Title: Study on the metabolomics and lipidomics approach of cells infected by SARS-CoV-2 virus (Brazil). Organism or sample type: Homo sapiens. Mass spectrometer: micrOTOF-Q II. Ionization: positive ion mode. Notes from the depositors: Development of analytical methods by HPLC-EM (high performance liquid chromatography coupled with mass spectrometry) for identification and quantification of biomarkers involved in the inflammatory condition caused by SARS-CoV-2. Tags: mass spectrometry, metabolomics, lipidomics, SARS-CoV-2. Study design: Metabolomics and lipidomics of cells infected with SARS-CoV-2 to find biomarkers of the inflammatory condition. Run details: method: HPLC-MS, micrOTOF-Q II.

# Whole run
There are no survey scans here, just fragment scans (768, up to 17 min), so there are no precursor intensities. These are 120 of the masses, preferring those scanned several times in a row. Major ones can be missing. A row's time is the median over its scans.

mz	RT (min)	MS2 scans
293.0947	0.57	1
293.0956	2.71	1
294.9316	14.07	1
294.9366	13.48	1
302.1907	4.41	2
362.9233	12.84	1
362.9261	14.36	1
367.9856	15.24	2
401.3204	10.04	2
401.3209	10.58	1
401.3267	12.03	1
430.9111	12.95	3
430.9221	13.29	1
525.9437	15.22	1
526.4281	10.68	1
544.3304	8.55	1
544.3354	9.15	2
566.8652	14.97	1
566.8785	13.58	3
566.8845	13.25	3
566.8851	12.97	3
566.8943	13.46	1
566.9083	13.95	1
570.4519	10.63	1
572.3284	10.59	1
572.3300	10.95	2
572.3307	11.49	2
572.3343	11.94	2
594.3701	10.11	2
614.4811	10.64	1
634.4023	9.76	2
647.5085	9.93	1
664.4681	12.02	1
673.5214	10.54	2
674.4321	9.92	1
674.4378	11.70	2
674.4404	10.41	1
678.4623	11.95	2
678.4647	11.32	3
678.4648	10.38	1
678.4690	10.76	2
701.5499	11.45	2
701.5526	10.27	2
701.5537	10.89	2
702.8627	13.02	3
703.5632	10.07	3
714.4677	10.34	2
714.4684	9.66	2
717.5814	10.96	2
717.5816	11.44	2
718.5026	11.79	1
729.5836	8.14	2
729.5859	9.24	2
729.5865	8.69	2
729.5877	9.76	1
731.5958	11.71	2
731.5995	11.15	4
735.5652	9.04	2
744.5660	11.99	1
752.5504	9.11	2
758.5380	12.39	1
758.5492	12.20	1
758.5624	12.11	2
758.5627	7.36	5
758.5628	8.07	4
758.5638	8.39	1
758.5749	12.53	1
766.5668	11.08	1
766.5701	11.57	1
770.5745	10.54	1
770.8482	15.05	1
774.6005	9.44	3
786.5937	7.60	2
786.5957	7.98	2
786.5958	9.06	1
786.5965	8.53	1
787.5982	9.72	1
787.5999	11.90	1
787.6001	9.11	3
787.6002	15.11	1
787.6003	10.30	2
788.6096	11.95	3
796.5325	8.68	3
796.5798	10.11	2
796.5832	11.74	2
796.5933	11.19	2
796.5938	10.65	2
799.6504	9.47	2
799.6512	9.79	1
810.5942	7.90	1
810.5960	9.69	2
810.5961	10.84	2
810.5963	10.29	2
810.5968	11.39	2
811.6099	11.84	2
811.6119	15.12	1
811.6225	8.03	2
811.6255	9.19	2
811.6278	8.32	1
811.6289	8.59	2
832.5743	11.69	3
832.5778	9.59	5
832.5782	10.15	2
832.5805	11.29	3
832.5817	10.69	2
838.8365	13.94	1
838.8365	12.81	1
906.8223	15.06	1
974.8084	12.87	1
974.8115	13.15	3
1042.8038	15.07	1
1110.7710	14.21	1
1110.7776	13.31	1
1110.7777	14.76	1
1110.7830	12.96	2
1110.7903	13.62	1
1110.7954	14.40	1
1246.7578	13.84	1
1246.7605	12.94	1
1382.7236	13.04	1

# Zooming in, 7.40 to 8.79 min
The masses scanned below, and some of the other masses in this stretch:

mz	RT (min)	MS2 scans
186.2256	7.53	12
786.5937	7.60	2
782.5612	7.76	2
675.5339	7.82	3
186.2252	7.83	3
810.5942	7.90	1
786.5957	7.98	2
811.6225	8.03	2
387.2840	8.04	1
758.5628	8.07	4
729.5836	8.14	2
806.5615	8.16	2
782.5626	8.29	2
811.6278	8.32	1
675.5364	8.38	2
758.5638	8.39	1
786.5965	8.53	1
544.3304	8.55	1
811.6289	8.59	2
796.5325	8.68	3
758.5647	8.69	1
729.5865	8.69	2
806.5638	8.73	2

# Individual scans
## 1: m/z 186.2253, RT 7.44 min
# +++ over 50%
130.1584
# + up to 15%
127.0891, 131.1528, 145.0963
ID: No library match. Formula: undetermined.

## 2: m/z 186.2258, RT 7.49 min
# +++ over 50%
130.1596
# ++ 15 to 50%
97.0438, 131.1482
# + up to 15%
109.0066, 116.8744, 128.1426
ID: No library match. Formula: undetermined.

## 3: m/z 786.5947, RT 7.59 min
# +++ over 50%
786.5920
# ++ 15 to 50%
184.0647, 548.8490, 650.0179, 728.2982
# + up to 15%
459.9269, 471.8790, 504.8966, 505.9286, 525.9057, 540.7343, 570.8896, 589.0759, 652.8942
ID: Tentative composition C44H85NO8P+. Much of the strong signal is not assigned to this ion.

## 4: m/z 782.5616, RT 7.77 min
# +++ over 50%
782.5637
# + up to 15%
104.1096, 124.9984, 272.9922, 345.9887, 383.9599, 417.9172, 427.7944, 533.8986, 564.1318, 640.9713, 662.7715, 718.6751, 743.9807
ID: Tentative composition C44H81NO8P+.

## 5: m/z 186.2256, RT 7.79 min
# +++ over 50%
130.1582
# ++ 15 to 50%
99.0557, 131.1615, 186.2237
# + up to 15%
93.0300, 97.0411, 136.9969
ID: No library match. Formula: undetermined.

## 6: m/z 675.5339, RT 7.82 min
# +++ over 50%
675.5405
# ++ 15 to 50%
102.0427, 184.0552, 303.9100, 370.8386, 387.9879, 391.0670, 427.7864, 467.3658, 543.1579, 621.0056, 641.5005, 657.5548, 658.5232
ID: Tentative composition C37H76N2O6P+. A better scan would help confirm this. Much of the strong signal is not assigned to this ion.

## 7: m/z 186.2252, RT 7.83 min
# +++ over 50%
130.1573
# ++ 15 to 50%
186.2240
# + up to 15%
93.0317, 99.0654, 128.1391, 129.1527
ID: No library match. Formula: undetermined.

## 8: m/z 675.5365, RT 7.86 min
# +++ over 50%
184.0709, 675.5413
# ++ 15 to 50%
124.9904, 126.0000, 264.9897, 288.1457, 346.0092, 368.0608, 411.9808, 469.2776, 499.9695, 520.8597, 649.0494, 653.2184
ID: Lipid: SM 32:1;O2 (C37H75N2O6P, [M+H]+).

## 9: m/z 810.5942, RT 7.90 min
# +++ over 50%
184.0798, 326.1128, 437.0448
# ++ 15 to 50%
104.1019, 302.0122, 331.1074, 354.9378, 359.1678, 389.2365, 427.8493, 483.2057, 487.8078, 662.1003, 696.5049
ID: Tentative composition C46H85NO8P+.

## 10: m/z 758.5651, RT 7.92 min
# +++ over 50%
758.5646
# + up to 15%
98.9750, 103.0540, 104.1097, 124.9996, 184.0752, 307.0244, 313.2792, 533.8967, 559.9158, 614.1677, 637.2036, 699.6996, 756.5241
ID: Likely the lipid PC 34:2 (C42H80NO8P, [M+H]+).

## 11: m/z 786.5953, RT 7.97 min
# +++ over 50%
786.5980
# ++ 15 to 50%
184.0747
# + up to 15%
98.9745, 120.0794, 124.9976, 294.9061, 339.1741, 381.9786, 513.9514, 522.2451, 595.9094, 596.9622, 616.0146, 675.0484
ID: Tentative composition C44H85NO8P+.

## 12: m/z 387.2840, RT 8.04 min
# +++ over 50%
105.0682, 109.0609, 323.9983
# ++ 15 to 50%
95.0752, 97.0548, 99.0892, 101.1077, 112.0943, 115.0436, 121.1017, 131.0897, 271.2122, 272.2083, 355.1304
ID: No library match. Formula: undetermined. Fragments with one fitting formula: 121.1017 C9H13+, 101.1077 C5H13N2+.

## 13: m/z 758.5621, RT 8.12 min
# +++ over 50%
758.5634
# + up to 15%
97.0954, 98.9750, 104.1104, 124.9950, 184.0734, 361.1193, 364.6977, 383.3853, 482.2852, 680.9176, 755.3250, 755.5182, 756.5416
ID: Composition C42H81NO8P+; not identified further.

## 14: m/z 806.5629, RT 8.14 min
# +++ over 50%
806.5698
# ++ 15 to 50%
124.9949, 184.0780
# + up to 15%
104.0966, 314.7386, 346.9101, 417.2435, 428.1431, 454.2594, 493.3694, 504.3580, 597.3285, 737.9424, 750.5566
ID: Tentative composition C46H81NO8P+.

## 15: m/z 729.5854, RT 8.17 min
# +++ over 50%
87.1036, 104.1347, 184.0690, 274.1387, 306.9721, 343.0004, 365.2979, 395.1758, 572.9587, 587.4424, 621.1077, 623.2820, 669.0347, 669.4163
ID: Tentative composition C41H82N2O6P+.

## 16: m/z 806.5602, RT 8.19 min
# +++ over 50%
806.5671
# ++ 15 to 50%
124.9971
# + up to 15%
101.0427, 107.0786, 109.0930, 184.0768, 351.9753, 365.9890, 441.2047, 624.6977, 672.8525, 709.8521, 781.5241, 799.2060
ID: Tentative composition C46H81NO8P+.

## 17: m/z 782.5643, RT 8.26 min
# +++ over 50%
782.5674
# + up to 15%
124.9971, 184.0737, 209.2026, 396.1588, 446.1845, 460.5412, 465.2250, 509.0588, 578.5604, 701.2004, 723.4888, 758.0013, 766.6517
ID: Likely formula C44H80NO8P ([M+H]+, ion C44H81NO8P+).

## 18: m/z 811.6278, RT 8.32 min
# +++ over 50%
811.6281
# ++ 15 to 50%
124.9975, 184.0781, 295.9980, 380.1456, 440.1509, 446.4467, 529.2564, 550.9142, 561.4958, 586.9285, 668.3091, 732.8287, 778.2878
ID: Tentative composition C46H88N2O7P+. Much of the strong signal is not assigned to this ion.

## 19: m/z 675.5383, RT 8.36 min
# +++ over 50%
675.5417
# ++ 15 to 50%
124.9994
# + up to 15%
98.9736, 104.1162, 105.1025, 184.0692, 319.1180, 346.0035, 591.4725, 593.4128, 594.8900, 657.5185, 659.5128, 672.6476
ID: Likely the lipid SM 32:1;O2 (C37H75N2O6P, [M+H]+). Estimated probability 0.74.
Annotated peaks:
  105.1025 = C4H13N2O+
  591.4725 = C33H68O6P+ loss of C4H8N2
  659.5128 = C36H72N2O6P+ loss of CH4
  675.5417 = C37H76N2O6P+ (precursor)

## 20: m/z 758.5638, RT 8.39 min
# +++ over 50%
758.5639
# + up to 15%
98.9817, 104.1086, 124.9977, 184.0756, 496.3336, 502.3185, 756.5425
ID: Composition C42H81NO8P+; not identified further. A better scan would help confirm this.

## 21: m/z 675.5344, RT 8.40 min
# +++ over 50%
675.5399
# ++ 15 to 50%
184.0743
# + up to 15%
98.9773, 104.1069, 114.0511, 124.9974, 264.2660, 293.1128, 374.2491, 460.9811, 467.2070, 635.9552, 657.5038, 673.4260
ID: [M+H]+ of SM 32:1;O2, C37H75N2O6P (rule-based lipid annotation).
Annotated peaks:
  104.1069 = C5H14NO+
  264.2660 = C18H34N+
  675.5399 = C37H76N2O6P+ (precursor)

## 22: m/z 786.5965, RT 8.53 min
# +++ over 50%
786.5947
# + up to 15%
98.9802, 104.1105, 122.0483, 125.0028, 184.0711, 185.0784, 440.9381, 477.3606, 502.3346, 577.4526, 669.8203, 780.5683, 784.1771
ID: [M+H]+ of PC 36:2, C44H84NO8P (rule-based lipid annotation). Sum composition; the individual chains are not resolved.
Annotated peaks:
  184.0711 = C5H15NO4P+
  786.5947 = C44H85NO8P+ (precursor)

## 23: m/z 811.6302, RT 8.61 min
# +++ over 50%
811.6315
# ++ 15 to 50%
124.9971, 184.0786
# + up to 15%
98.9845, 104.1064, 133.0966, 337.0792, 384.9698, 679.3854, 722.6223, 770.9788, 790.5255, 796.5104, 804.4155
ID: Tentative composition C46H88N2O7P+. A better scan would help confirm this.

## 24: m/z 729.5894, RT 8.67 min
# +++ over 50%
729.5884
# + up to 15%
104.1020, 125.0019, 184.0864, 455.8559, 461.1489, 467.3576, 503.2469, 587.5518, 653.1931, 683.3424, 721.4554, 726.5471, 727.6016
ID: Tentative composition C41H82N2O6P+. A better scan would help confirm this.

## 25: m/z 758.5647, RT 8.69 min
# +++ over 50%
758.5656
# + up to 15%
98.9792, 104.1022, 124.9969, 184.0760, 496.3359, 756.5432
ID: Tentative composition C42H81NO8P+. A better scan would help confirm this.

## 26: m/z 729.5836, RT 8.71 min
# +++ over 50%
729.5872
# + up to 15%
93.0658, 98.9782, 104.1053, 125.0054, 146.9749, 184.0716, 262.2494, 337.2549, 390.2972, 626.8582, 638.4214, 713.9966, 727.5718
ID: Level 3: SM 36:2;O2 | C41H81N2O6P | [M+H]+.
Annotated peaks:
  93.0658 = C2H9N2O2+
  104.1053 = C5H14NO+
  184.0716 = C5H15NO4P+
  390.2972 = C24H40NO3+
  729.5872 = C41H82N2O6P+ (precursor)

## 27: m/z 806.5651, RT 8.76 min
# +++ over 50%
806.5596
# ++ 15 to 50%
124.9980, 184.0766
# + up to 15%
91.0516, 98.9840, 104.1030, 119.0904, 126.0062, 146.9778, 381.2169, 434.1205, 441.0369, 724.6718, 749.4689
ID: Composition C46H81NO8P+; not identified further.

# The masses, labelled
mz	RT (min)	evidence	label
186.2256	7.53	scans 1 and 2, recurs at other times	not assigned (perhaps background, or a peak's tail)
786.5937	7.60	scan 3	tentatively C44H85NO8P+ (the spectrum may be mixed)
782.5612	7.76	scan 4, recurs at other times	tentatively C44H81NO8P+ (perhaps background, or a peak's tail)
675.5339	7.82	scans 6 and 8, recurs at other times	SM 32:1;O2, C37H75N2O6P [M+H]+ (perhaps background, or a peak's tail)
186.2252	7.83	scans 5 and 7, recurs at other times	not assigned (perhaps background, or a peak's tail)
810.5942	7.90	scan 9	tentatively C46H85NO8P+
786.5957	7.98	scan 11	tentatively C44H85NO8P+
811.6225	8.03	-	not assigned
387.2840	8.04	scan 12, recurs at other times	not assigned (perhaps background, or a peak's tail)
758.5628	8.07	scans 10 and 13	likely PC 34:2, C42H80NO8P [M+H]+
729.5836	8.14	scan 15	tentatively C41H82N2O6P+
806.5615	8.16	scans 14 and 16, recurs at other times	tentatively C46H81NO8P+ (perhaps background, or a peak's tail)
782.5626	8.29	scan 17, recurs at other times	probably C44H80NO8P [M+H]+ (perhaps background, or a peak's tail)
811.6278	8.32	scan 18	tentatively C46H88N2O7P+ (the spectrum may be mixed)
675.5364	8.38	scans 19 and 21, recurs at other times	likely SM 32:1;O2, C37H75N2O6P [M+H]+ (perhaps background, or a peak's tail)
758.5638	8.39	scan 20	probably C42H81NO8P+
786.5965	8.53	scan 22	PC 36:2, C44H84NO8P [M+H]+
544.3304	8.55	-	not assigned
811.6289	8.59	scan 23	tentatively C46H88N2O7P+
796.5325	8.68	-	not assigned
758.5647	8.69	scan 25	tentatively C42H81NO8P+
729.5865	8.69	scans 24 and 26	SM 36:2;O2, C41H81N2O6P [M+H]+
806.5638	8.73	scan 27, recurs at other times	probably C46H81NO8P+ (perhaps background, or a peak's tail)